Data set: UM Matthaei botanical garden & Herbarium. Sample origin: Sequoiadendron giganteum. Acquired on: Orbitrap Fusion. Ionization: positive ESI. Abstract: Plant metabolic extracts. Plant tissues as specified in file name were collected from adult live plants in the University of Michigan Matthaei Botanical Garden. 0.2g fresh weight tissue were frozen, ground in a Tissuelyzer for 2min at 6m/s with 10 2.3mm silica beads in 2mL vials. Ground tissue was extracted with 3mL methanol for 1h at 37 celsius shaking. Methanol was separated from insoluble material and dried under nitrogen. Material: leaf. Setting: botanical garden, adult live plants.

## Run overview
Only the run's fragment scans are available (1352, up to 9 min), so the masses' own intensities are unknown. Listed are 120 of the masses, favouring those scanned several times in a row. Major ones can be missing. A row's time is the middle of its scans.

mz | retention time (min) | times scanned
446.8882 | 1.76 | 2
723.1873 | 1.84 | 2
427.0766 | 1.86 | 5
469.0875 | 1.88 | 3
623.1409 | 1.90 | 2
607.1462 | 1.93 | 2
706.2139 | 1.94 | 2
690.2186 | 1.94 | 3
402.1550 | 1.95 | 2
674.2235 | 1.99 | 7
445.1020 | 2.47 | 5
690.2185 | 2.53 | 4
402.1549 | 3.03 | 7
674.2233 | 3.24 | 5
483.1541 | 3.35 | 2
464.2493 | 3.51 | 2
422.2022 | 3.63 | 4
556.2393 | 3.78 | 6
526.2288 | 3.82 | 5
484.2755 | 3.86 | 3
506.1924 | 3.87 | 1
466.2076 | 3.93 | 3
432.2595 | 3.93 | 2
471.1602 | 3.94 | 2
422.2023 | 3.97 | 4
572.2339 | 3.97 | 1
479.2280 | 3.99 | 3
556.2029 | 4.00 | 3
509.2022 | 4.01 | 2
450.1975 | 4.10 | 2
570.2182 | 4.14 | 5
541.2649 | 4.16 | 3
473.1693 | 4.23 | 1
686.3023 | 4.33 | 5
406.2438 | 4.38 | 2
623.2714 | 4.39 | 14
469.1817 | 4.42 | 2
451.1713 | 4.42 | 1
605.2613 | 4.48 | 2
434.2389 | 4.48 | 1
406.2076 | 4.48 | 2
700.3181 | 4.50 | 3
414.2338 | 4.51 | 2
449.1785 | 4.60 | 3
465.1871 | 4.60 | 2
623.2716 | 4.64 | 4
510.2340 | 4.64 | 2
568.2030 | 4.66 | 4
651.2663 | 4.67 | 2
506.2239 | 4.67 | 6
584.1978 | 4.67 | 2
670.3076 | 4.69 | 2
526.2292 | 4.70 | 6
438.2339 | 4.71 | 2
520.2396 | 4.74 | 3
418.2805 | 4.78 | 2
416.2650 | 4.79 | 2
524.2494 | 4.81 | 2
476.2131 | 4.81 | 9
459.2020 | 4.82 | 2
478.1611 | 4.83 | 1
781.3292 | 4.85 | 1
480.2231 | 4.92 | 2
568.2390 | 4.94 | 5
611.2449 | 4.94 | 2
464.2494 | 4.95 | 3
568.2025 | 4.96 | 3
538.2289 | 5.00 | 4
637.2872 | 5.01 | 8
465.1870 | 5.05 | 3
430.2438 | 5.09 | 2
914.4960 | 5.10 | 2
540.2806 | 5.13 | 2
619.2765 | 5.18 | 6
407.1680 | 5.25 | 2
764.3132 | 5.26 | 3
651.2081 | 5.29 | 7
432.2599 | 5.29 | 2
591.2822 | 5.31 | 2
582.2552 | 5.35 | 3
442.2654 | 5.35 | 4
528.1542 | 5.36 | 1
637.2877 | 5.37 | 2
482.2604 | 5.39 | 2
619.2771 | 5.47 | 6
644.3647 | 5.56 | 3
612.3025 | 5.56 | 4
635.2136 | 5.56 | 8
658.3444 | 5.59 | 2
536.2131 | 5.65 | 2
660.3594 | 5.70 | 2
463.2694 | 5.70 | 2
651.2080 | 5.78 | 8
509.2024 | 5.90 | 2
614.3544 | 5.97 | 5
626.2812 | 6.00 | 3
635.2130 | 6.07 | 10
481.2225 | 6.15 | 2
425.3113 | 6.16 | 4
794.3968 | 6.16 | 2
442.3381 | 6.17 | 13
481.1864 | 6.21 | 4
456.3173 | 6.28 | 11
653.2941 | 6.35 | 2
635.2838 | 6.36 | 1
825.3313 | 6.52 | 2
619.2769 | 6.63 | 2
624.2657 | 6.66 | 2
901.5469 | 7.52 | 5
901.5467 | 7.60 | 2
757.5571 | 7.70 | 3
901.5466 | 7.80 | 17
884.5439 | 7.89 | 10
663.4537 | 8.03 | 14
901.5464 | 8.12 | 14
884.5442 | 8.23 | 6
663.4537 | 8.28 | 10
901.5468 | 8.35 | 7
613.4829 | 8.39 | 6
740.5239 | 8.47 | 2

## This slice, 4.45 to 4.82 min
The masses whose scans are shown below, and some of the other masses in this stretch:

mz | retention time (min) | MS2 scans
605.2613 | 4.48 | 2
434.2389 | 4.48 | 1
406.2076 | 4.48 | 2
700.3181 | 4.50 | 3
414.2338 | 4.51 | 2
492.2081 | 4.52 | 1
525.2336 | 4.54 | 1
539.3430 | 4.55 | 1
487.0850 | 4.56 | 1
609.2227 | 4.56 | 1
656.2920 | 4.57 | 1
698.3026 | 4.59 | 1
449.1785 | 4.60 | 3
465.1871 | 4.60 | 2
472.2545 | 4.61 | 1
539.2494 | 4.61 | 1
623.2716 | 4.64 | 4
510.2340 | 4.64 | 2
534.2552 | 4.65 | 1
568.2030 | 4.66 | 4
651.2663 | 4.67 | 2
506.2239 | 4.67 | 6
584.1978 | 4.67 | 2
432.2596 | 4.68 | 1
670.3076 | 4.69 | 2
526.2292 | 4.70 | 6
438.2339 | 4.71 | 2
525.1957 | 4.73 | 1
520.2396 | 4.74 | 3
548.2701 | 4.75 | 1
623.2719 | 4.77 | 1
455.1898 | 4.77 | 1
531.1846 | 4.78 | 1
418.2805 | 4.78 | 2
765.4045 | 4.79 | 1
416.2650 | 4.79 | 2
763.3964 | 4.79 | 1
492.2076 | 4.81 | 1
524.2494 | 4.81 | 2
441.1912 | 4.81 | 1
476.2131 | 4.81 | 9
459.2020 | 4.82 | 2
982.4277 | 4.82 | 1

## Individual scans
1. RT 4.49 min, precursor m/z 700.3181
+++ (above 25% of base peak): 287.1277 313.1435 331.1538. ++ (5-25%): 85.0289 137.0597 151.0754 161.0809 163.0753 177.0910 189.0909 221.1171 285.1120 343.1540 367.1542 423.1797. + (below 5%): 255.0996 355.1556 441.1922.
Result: Likely formula C33H46O15 ([M+NH4]+, ion C33H50NO15+). Estimated probability 0.93. Class: 2-arylbenzofuran flavonoids.
Peak formulas, by exact mass: 85.0289 = C4H5O2+; 137.0597 = C8H9O2+; 151.0754 = C9H11O2+; 161.0809 = C7H13O4+; 163.0753 = C10H11O2+; 177.0910 = C11H13O2+; 189.0909 = C12H13O2+; 221.1171 = C13H17O3+; 285.1120 = C17H17O4+; 287.1277 = C17H19O4+; 313.1435 = C19H21O4+; 331.1538 = C19H23O5+; 343.1540 = C20H23O5+; 367.1542 = C22H23O5+

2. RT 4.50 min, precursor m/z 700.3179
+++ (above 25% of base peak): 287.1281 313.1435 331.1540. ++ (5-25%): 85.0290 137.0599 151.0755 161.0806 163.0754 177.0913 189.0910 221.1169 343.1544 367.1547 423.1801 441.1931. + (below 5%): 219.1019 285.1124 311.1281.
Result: Likely formula C33H46O15 ([M+NH4]+, ion C33H50NO15+). Estimated probability 0.93. Class: 2-arylbenzofuran flavonoids.
Peak formulas, by exact mass: 85.0290 = C4H5O2+; 137.0599 = C8H9O2+; 151.0755 = C9H11O2+; 161.0806 = C7H13O4+; 163.0754 = C10H11O2+; 177.0913 = C11H13O2+; 189.0910 = C12H13O2+; 221.1169 = C13H17O3+; 285.1124 = C17H17O4+; 287.1281 = C17H19O4+; 313.1435 = C19H21O4+; 331.1540 = C19H23O5+; 343.1544 = C20H23O5+; 367.1547 = C22H23O5+

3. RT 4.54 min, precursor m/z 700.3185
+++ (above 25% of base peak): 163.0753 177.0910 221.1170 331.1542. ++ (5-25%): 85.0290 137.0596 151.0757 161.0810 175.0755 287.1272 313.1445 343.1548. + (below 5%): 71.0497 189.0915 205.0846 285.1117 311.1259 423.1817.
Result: Likely formula C33H46O15 ([M+NH4]+, ion C33H50NO15+). Estimated probability 0.93. Class: 2-arylbenzofuran flavonoids.
Peak formulas, by exact mass: 85.0290 = C4H5O2+; 137.0596 = C8H9O2+; 151.0757 = C9H11O2+; 161.0810 = C7H13O4+; 163.0753 = C10H11O2+; 175.0755 = C11H11O2+; 177.0910 = C11H13O2+; 189.0915 = C12H13O2+; 221.1170 = C13H17O3+; 285.1117 = C17H17O4+; 287.1272 = C17H19O4+; 313.1445 = C19H21O4+; 331.1542 = C19H23O5+; 343.1548 = C20H23O5+

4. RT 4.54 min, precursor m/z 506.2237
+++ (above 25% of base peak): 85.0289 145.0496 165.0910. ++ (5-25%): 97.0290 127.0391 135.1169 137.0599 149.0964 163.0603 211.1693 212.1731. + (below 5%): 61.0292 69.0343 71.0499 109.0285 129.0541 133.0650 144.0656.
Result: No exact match. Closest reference: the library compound, C=CCc1ccc(OC2OC(COC3OC(CO)C(O)C(O)C3O)C(O)C(O)C2O)c(O)c1 ([M+NH4]+ 492.2076), shifted by +14.0157 (+CH2). Formula C22H32O12, [M+NH4]+. The scaffold is a hypothesis.
Peak formulas, by exact mass: 61.0292 = C2H5O2+; 69.0343 = C4H5O+; 71.0499 = C4H7O+; 85.0289 = C4H5O2+; 97.0290 = C5H5O2+; 109.0285 = C6H5O2+; 127.0391 = C6H7O3+; 133.0650 = C9H9O+; 137.0599 = C8H9O2+; 145.0496 = C6H9O4+; 163.0603 = C6H11O5+; 165.0910 = C10H13O2+

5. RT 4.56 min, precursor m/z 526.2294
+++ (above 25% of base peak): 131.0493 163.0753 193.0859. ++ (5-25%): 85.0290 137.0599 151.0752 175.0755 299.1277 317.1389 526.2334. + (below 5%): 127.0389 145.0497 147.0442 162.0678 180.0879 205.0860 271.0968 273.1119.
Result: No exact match. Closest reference: 8-Hydroxypinoresinol 4'-glucoside, COc1cc(C2OCC3C(c4ccc(OC5OC(CO)C(O)C(O)C5O)c(OC)c4)OCC23O)ccc1O ([M+NH4]+ 554.2232), shifted by -27.9949 (-CO). Likely C25H32O11, observed as [M+NH4]+. The link is tentative.
Peak formulas, by exact mass: 85.0290 = C4H5O2+; 131.0493 = C9H7O+; 137.0599 = C8H9O2+; 145.0497 = C6H9O4+; 163.0753 = C10H11O2+; 175.0755 = C11H11O2+; 180.0879 = C6H14NO5+; 193.0859 = C11H13O3+; 205.0860 = C12H13O3+; 526.2334 = C25H36NO11+ precursor

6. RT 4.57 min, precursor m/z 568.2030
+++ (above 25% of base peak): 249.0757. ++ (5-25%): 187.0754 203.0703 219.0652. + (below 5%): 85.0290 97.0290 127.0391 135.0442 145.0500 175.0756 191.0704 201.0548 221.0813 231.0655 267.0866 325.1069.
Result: Likely formula C26H30O13 ([M+NH4]+, ion C26H34NO13+). Estimated probability 0.99.
Peak formulas, by exact mass: 85.0290 = C4H5O2+; 135.0442 = C8H7O2+; 175.0756 = C11H11O2+; 187.0754 = C12H11O2+; 203.0703 = C12H11O3+; 219.0652 = C12H11O4+; 249.0757 = C13H13O5+; 267.0866 = C13H15O6+

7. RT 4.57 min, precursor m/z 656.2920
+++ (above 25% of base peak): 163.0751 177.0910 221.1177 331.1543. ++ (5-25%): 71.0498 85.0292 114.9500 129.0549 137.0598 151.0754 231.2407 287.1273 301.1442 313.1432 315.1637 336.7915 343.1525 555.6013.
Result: Likely formula C31H42O14 ([M+NH4]+, ion C31H46NO14+). Estimated probability 0.96.
Peak formulas, by exact mass: 71.0498 = C4H7O+; 85.0292 = C4H5O2+; 129.0549 = C6H9O3+; 137.0598 = C8H9O2+; 151.0754 = C9H11O2+; 163.0751 = C10H11O2+; 177.0910 = C11H13O2+; 221.1177 = C13H17O3+; 287.1273 = C17H19O4+; 301.1442 = C18H21O4+; 313.1432 = C19H21O4+; 331.1543 = C19H23O5+

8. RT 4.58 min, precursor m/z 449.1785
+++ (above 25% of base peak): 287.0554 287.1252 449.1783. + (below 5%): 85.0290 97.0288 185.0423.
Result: Likely formula C21H30O9 ([M+Na]+, ion C21H30NaO9+). Estimated probability 0.99.
Peak formulas, by exact mass: 287.1252 = C15H20NaO4+ (loss of C6H10O5); 449.1783 = C21H30NaO9+ precursor

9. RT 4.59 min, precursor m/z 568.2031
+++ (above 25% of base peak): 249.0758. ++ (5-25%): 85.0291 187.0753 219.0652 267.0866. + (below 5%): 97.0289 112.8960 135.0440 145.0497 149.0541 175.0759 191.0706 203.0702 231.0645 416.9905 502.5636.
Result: Likely formula C26H30O13 ([M+NH4]+, ion C26H34NO13+). Estimated probability 0.99.
Peak formulas, by exact mass: 85.0291 = C4H5O2+; 135.0440 = C8H7O2+; 145.0497 = C6H9O4+; 175.0759 = C11H11O2+; 187.0753 = C12H11O2+; 203.0702 = C12H11O3+; 219.0652 = C12H11O4+; 249.0758 = C13H13O5+; 267.0866 = C13H15O6+

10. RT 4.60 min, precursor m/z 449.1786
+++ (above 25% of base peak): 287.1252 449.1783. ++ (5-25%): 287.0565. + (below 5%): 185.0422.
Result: Likely formula C21H30O9 ([M+Na]+, ion C21H30NaO9+). Estimated probability 0.98.
Peak formulas, by exact mass: 287.1252 = C15H20NaO4+ (loss of C6H10O5); 449.1783 = C21H30NaO9+ precursor

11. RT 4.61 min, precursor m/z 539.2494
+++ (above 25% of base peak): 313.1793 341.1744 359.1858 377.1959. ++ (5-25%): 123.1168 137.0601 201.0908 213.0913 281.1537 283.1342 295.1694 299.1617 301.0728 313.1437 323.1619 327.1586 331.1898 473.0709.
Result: Ion formula C27H39O11+; adduct and structure open. Estimated probability 0.90. Class: Prenol lipids.
Peak formulas, by exact mass: 123.1168 = C9H15+; 137.0601 = C8H9O2+; 201.0908 = C13H13O2+; 213.0913 = C14H13O2+; 281.1537 = C19H21O2+; 283.1342 = C18H19O3+; 295.1694 = C20H23O2+; 313.1437 = C19H21O4+; 313.1793 = C20H25O3+; 327.1586 = C20H23O4+; 331.1898 = C20H27O4+; 341.1744 = C21H25O4+ (loss of C6H14O7); 359.1858 = C21H27O5+ (loss of C6H12O6); 377.1959 = C21H29O6+ (loss of C6H10O5)

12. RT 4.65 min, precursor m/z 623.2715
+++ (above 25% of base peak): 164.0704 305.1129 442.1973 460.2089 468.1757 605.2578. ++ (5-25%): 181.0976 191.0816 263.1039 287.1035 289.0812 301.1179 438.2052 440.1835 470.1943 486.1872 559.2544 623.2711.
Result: Likely formula C32H38N4O9 ([M+H]+, ion C32H39N4O9+). Estimated probability 0.75.
Peak formulas, by exact mass: 164.0704 = C9H10NO2+; 181.0976 = C9H13N2O2+; 191.0816 = C10H11N2O2+; 263.1039 = C13H15N2O4+; 287.1035 = C15H15N2O4+; 289.0812 = C14H13N2O5+; 301.1179 = C16H17N2O4+; 305.1129 = C15H17N2O5+; 442.1973 = C23H28N3O6+ (loss of C9H11NO3); 460.2089 = C23H30N3O7+ (loss of C9H9NO2); 468.1757 = C24H26N3O7+ (loss of C8H13NO2); 486.1872 = C24H28N3O8+ (loss of C8H11NO); 559.2544 = C31H35N4O6+ (loss of CH2O2 + H2O); 623.2711 = C32H39N4O9+ precursor

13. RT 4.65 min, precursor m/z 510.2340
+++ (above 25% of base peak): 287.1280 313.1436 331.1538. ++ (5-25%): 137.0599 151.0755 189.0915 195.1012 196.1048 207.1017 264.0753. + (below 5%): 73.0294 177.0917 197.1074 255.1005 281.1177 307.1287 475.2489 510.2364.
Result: Tentatively COc1cc(C2Oc3c(OC)cc(CCCO)cc3C2COC2OCC(O)C(O)C2O)ccc1O or a related isomer (C25H32O10, [M+NH4]+). Estimated probability 0.52. Class: 2-arylbenzofuran flavonoids.
Possible structures for C25H32O10 [M+NH4]+ (probability): COc1cc(C2Oc3c(OC)cc(CCCO)cc3C2COC2OCC(O)C(O)C2O)ccc1O: 0.09; COc1cc(C2Oc3c(OC)cc(CCCO)cc3C2COC2OC(CO)C(O)C2O)ccc1O: 0.03; not listed: 0.88
Peak formulas, by exact mass: 137.0599 = C8H9O2+; 151.0755 = C9H11O2+; 189.0915 = C12H13O2+; 195.1012 = C11H15O3+; 207.1017 = C12H15O3+; 287.1280 = C17H19O4+; 313.1436 = C19H21O4+ (loss of C6H15NO6); 331.1538 = C19H23O5+ (loss of C6H13NO5); 510.2364 = C25H36NO10+ precursor

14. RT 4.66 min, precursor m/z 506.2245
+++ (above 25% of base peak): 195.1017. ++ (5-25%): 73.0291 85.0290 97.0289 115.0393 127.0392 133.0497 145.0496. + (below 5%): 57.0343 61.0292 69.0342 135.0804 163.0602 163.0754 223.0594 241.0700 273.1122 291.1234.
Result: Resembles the [M+NH4]+ spectrum of Gaultherin (COC(=O)c1ccccc1OC1OC(COC2OCC(O)C(O)C2O)C(O)C(O)C1O, m/z 464.1763); the precursor differs by +C3H6. Likely C22H32O12, observed as [M+NH4]+. The link is tentative.
Peak formulas, by exact mass: 57.0343 = C3H5O+; 61.0292 = C2H5O2+; 69.0342 = C4H5O+; 73.0291 = C3H5O2+; 85.0290 = C4H5O2+; 97.0289 = C5H5O2+; 115.0393 = C5H7O3+; 127.0392 = C6H7O3+; 133.0497 = C5H9O4+; 145.0496 = C6H9O4+; 163.0602 = C6H11O5+; 163.0754 = C10H11O2+; 195.1017 = C11H15O3+; 223.0594 = C11H11O5+; 241.0700 = C11H13O6+

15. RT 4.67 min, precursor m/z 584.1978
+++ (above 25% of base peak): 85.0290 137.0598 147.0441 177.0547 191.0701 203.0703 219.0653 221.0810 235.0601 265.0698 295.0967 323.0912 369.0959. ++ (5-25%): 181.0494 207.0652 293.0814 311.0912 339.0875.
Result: Likely formula C26H30O14 ([M+NH4]+, ion C26H34NO14+). Estimated probability 1.00.
Peak formulas, by exact mass: 85.0290 = C4H5O2+; 137.0598 = C8H9O2+; 147.0441 = C9H7O2+; 177.0547 = C10H9O3+; 181.0494 = C9H9O4+; 191.0701 = C11H11O3+; 203.0703 = C12H11O3+; 207.0652 = C11H11O4+; 219.0653 = C12H11O4+; 221.0810 = C12H13O4+; 235.0601 = C12H11O5+; 293.0814 = C18H13O4+; 295.0967 = C18H15O4+; 311.0912 = C18H15O5+

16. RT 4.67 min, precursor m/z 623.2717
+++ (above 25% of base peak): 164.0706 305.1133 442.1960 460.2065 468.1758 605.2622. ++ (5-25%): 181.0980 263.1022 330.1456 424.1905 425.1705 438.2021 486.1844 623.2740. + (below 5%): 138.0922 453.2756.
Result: Best ion formula, uncertain: C32H39N4O9+. Estimated probability 0.51.
Peak formulas, by exact mass: 138.0922 = C8H12NO+; 164.0706 = C9H10NO2+; 181.0980 = C9H13N2O2+; 263.1022 = C13H15N2O4+; 305.1133 = C15H17N2O5+; 330.1456 = C17H20N3O4+; 424.1905 = C28H26NO3+ (loss of C4H13N3O6); 425.1705 = C23H25N2O6+ (loss of C9H14N2O3); 438.2021 = C24H28N3O5+ (loss of C8H11NO4); 442.1960 = C20H30N2O9+•; 468.1758 = C24H26N3O7+ (loss of C8H13NO2); 605.2622 = C32H37N4O8+ (loss of H2O); 623.2740 = C32H39N4O9+ precursor

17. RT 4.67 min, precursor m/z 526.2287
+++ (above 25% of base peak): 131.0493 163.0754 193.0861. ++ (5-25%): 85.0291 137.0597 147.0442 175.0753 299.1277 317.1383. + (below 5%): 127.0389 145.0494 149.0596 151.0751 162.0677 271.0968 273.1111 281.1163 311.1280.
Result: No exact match. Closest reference: 8-Hydroxypinoresinol 4'-glucoside, COc1cc(C2OCC3C(c4ccc(OC5OC(CO)C(O)C(O)C5O)c(OC)c4)OCC23O)ccc1O ([M+NH4]+ 554.2232), shifted by -27.9949 (-CO). Ion C25H36NO11+, neutral C25H32O11. Treat the relationship as a lead only.
Peak formulas, by exact mass: 85.0291 = C4H5O2+; 131.0493 = C9H7O+; 137.0597 = C8H9O2+; 145.0494 = C6H9O4+; 163.0754 = C10H11O2+; 175.0753 = C11H11O2+; 193.0861 = C11H13O3+

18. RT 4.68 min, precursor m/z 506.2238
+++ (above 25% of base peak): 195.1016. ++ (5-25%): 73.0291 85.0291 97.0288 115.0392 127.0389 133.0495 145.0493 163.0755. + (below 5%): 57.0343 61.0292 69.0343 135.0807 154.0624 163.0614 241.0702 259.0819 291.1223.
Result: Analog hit: Gaultherin | COC(=O)c1ccccc1OC1OC(COC2OCC(O)C(O)C2O)C(O)C(O)C1O | [M+NH4]+ | delta +42.0470 | +C3H6. That gives C22H32O12 ([M+NH4]+). Treat the relationship as a lead only.
Peak formulas, by exact mass: 57.0343 = C3H5O+; 61.0292 = C2H5O2+; 69.0343 = C4H5O+; 73.0291 = C3H5O2+; 85.0291 = C4H5O2+; 97.0288 = C5H5O2+; 115.0392 = C5H7O3+; 127.0389 = C6H7O3+; 133.0495 = C5H9O4+; 145.0493 = C6H9O4+; 163.0755 = C10H11O2+; 195.1016 = C11H15O3+; 241.0702 = C11H13O6+; 259.0819 = C11H15O7+

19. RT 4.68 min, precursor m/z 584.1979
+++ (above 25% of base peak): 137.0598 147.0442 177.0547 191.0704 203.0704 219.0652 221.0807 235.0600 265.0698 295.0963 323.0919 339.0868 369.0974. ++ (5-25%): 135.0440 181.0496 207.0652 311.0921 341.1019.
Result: Likely formula C26H30O14 ([M+NH4]+, ion C26H34NO14+). Estimated probability 1.00.
Peak formulas, by exact mass: 135.0440 = C8H7O2+; 137.0598 = C8H9O2+; 147.0442 = C9H7O2+; 177.0547 = C10H9O3+; 181.0496 = C9H9O4+; 191.0704 = C11H11O3+; 203.0704 = C12H11O3+; 207.0652 = C11H11O4+; 219.0652 = C12H11O4+; 221.0807 = C12H13O4+; 235.0600 = C12H11O5+; 295.0963 = C18H15O4+; 311.0921 = C18H15O5+; 341.1019 = C19H17O6+

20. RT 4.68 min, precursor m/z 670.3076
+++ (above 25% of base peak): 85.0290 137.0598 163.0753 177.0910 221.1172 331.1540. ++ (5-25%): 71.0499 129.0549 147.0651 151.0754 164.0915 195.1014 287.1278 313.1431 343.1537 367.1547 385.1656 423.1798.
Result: Likely formula C32H44O14 ([M+NH4]+, ion C32H48NO14+). Estimated probability 1.00. Class: 2-arylbenzofuran flavonoids.
Peak formulas, by exact mass: 71.0499 = C4H7O+; 85.0290 = C4H5O2+; 129.0549 = C6H9O3+; 137.0598 = C8H9O2+; 147.0651 = C6H11O4+; 151.0754 = C9H11O2+; 163.0753 = C10H11O2+; 164.0915 = C6H14NO4+; 177.0910 = C11H13O2+; 195.1014 = C11H15O3+; 221.1172 = C13H17O3+; 287.1278 = C17H19O4+; 313.1431 = C19H21O4+; 331.1540 = C19H23O5+; 343.1537 = C20H23O5+; 367.1547 = C22H23O5+; 385.1656 = C22H25O6+

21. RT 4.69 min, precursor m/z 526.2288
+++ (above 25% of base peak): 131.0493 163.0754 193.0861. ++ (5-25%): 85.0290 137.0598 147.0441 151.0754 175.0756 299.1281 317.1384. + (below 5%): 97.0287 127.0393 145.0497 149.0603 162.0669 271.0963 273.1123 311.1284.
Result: Likely formula C25H32O11 ([M+NH4]+, ion C25H36NO11+). Estimated probability 0.99.
Possible structures for C25H32O11 [M+NH4]+ (probability): 4,7'-Epoxy-3'-methoxy-4',5,9,9'-lignanetetrol 9'-glucoside, COc1cc(C2Oc3c(O)cc(CCCO)cc3C2COC2OC(CO)C(O)C(O)C2O)ccc1O: 0.06; COc1cc(C2Oc3cc(CCCO)ccc3OC2COC2OC(CO)C(O)C(O)C2O)ccc1O (in silico): 0.04; not listed: 0.90
Peak formulas, by exact mass: 85.0290 = C4H5O2+; 131.0493 = C9H7O+; 137.0598 = C8H9O2+; 147.0441 = C9H7O2+; 151.0754 = C9H11O2+; 163.0754 = C10H11O2+; 175.0756 = C11H11O2+; 193.0861 = C11H13O3+; 299.1281 = C18H19O4+; 317.1384 = C18H21O5+

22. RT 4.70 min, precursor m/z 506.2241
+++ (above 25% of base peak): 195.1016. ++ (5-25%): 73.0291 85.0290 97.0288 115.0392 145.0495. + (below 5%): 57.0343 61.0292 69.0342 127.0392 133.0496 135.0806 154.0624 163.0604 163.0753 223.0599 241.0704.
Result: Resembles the [M+NH4]+ spectrum of Gaultherin (COC(=O)c1ccccc1OC1OC(COC2OCC(O)C(O)C2O)C(O)C(O)C1O, m/z 464.1763); the precursor differs by +C3H6. So [M+NH4]+ of C22H32O12. The scaffold is a hypothesis.
Peak formulas, by exact mass: 57.0343 = C3H5O+; 61.0292 = C2H5O2+; 69.0342 = C4H5O+; 73.0291 = C3H5O2+; 85.0290 = C4H5O2+; 97.0288 = C5H5O2+; 115.0392 = C5H7O3+; 127.0392 = C6H7O3+; 133.0496 = C5H9O4+; 145.0495 = C6H9O4+; 163.0604 = C6H11O5+; 163.0753 = C10H11O2+; 195.1016 = C11H15O3+; 223.0599 = C11H11O5+; 241.0704 = C11H13O6+

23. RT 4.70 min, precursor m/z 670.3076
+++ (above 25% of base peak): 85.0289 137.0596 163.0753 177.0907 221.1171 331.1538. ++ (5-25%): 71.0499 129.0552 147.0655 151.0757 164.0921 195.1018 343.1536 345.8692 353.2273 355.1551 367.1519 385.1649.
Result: Likely formula C32H44O14 ([M+NH4]+, ion C32H48NO14+). Estimated probability 0.98. Class: 2-arylbenzofuran flavonoids.
Peak formulas, by exact mass: 71.0499 = C4H7O+; 85.0289 = C4H5O2+; 129.0552 = C6H9O3+; 137.0596 = C8H9O2+; 147.0655 = C6H11O4+; 151.0757 = C9H11O2+; 163.0753 = C10H11O2+; 164.0921 = C6H14NO4+; 177.0907 = C11H13O2+; 195.1018 = C11H15O3+; 221.1171 = C13H17O3+; 331.1538 = C19H23O5+; 343.1536 = C20H23O5+; 353.2273 = C27H29+; 355.1551 = C21H23O5+; 385.1649 = C22H25O6+

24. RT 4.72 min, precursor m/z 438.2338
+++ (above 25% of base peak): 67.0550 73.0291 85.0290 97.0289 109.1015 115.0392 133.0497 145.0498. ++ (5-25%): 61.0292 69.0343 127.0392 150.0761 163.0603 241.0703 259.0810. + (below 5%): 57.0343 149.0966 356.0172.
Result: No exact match. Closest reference: 1-Octen-3-yl primeveroside, C=CC(CCCCC)OC1OC(COC2OCC(O)C(O)C2O)C(O)C(O)C1O ([M+NH4]+ 440.2490), shifted by -2.0157 (-H2). Ion C19H36NO10+, neutral C19H32O10. Treat the relationship as a lead only.
Peak formulas, by exact mass: 57.0343 = C3H5O+; 61.0292 = C2H5O2+; 67.0550 = C5H7+; 69.0343 = C4H5O+; 73.0291 = C3H5O2+; 85.0290 = C4H5O2+; 97.0289 = C5H5O2+; 109.1015 = C8H13+; 115.0392 = C5H7O3+; 127.0392 = C6H7O3+; 133.0497 = C5H9O4+; 145.0498 = C6H9O4+; 150.0761 = C5H12NO4+; 163.0603 = C6H11O5+

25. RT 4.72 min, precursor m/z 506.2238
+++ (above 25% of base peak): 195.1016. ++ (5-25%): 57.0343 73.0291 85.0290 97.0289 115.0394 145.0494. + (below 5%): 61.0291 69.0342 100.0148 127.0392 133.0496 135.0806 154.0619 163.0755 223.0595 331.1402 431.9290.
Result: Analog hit: Gaultherin | COC(=O)c1ccccc1OC1OC(COC2OCC(O)C(O)C2O)C(O)C(O)C1O | [M+NH4]+ | delta +42.0470 | +C3H6. Ion C22H36NO12+, neutral C22H32O12. Treat the relationship as a lead only.
Peak formulas, by exact mass: 57.0343 = C3H5O+; 61.0291 = C2H5O2+; 69.0342 = C4H5O+; 73.0291 = C3H5O2+; 85.0290 = C4H5O2+; 97.0289 = C5H5O2+; 115.0394 = C5H7O3+; 127.0392 = C6H7O3+; 133.0496 = C5H9O4+; 145.0494 = C6H9O4+; 163.0755 = C10H11O2+; 195.1016 = C11H15O3+; 223.0595 = C11H11O5+

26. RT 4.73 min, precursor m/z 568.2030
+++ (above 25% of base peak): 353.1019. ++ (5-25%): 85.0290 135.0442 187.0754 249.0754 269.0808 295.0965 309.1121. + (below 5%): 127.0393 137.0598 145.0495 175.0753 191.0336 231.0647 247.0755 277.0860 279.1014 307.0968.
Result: Ion formula C26H34NO13+; adduct and structure open. Much of the strong signal is not assigned to this ion.

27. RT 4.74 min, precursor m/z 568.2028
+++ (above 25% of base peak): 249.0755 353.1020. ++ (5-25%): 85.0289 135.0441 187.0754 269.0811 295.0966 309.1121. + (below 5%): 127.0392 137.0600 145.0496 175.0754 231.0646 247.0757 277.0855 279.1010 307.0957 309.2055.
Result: Ion formula C26H34NO13+; adduct and structure open. Much of the strong signal is not assigned to this ion.

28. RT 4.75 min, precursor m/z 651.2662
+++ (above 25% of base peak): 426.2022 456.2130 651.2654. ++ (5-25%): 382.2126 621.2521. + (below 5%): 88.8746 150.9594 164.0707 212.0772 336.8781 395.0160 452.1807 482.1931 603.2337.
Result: Best ion formula, uncertain: C33H39N4O10+. This scan alone may not settle the call. Estimated probability 0.70.
Peak formulas, by exact mass: 382.2126 = C22H28N3O3+; 426.2022 = C23H28N3O5+; 456.2130 = C24H30N3O6+ (loss of C9H9NO4); 482.1931 = C25H28N3O7+ (loss of C8H11NO3); 651.2654 = C33H39N4O10+ precursor

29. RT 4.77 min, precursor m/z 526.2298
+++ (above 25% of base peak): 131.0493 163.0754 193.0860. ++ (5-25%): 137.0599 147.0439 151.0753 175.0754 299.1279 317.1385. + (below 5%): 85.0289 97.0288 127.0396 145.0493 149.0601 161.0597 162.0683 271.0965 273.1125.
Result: Likely formula C25H32O11 ([M+NH4]+, ion C25H36NO11+). Estimated probability 0.99.
Possible structures for C25H32O11 [M+NH4]+ (probability): 4,7'-Epoxy-3'-methoxy-4',5,9,9'-lignanetetrol 9'-glucoside, COc1cc(C2Oc3c(O)cc(CCCO)cc3C2COC2OC(CO)C(O)C(O)C2O)ccc1O: 0.06; COc1cc(C2Oc3cc(CCCO)ccc3OC2COC2OC(CO)C(O)C(O)C2O)ccc1O (in silico): 0.04; not listed: 0.90
Peak formulas, by exact mass: 85.0289 = C4H5O2+; 131.0493 = C9H7O+; 137.0599 = C8H9O2+; 147.0439 = C9H7O2+; 151.0753 = C9H11O2+; 163.0754 = C10H11O2+; 175.0754 = C11H11O2+; 193.0860 = C11H13O3+; 299.1279 = C18H19O4+; 317.1385 = C18H21O5+

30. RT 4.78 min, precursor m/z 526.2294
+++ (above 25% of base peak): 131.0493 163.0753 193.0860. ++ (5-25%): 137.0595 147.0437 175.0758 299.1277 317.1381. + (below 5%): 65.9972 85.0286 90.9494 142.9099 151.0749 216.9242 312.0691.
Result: Likely formula C25H32O11 ([M+NH4]+, ion C25H36NO11+). Estimated probability 0.99.
Possible structures for C25H32O11 [M+NH4]+ (probability): 4,7'-Epoxy-3'-methoxy-4',5,9,9'-lignanetetrol 9'-glucoside, COc1cc(C2Oc3c(O)cc(CCCO)cc3C2COC2OC(CO)C(O)C(O)C2O)ccc1O: 0.06; COc1cc(C2Oc3cc(CCCO)ccc3OC2COC2OC(CO)C(O)C(O)C2O)ccc1O (in silico): 0.04; not listed: 0.90
Peak formulas, by exact mass: 85.0286 = C4H5O2+; 131.0493 = C9H7O+; 137.0595 = C8H9O2+; 147.0437 = C9H7O2+; 151.0749 = C9H11O2+; 163.0753 = C10H11O2+; 175.0758 = C11H11O2+; 193.0860 = C11H13O3+; 299.1277 = C18H19O4+; 317.1381 = C18H21O5+

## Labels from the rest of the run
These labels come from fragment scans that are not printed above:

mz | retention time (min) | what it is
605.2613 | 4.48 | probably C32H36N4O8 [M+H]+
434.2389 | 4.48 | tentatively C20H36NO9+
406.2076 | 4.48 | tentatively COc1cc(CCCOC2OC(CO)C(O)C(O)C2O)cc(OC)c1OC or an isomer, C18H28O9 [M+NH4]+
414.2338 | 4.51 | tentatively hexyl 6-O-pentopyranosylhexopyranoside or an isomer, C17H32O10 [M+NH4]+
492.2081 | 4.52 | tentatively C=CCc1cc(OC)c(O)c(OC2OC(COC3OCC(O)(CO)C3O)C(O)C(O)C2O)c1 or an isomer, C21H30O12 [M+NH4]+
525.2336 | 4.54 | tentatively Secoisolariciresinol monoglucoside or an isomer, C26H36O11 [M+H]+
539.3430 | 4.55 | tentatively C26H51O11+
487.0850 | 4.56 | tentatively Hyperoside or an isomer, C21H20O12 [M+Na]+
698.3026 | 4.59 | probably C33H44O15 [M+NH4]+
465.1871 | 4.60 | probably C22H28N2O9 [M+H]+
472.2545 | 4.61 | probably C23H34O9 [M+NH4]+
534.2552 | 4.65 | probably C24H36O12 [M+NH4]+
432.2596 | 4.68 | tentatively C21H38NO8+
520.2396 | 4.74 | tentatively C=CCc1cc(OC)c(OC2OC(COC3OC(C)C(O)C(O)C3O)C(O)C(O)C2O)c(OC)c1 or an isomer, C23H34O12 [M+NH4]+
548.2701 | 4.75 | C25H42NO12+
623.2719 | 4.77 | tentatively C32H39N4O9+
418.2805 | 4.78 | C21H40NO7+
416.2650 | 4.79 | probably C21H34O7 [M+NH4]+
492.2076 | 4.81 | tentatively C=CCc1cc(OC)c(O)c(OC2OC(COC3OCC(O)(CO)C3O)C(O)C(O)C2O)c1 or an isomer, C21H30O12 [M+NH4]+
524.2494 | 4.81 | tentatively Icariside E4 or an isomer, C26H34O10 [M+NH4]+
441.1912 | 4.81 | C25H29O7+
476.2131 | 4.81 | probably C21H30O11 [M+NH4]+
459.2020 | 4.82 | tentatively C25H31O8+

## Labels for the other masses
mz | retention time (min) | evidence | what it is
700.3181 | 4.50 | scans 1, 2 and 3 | probably C33H46O15 [M+NH4]+
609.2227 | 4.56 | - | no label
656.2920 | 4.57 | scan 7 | probably C31H42O14 [M+NH4]+
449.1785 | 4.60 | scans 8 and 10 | probably C21H30O9 [M+Na]+
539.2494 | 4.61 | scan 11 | C27H39O11+
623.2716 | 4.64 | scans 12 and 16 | probably C32H38N4O9 [M+H]+
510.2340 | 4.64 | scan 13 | tentatively COc1cc(C2Oc3c(OC)cc(CCCO)cc3C2COC2OCC(O)C(O)C2O)ccc1O or an isomer, C25H32O10 [M+NH4]+
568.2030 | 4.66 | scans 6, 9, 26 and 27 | probably C26H30O13 [M+NH4]+
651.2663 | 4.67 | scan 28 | tentatively C33H39N4O10+
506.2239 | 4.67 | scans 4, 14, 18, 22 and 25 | probably C22H32O12 [M+NH4]+
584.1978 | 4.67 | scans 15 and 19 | probably C26H30O14 [M+NH4]+
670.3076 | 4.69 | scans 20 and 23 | probably C32H44O14 [M+NH4]+
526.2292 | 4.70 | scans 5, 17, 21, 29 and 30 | probably C25H32O11 [M+NH4]+
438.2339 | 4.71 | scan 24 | probably C19H32O10 [M+NH4]+
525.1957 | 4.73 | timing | probably [M+Na]+ of the molecule that gives 520.2396 (C23H34O12)
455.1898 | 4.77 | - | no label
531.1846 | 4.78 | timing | probably [M+Na]+ of the molecule that gives 526.2292 (C25H32O11)
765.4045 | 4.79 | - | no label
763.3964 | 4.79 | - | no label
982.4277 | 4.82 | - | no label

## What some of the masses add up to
- At 4.70 min, 2 masses probably come from one molecule, C25H32O11: 526.2292 [M+NH4]+ and 531.1846 [M+Na]+.
- At 4.74 min, 2 masses probably come from one molecule, tentatively C=CCc1cc(OC)c(OC2OC(COC3OC(C)C(O)C(O)C3O)C(O)C(O)C2O)c(OC)c1 or an isomer (C23H34O12): 520.2396 [M+NH4]+ and 525.1957 [M+Na]+.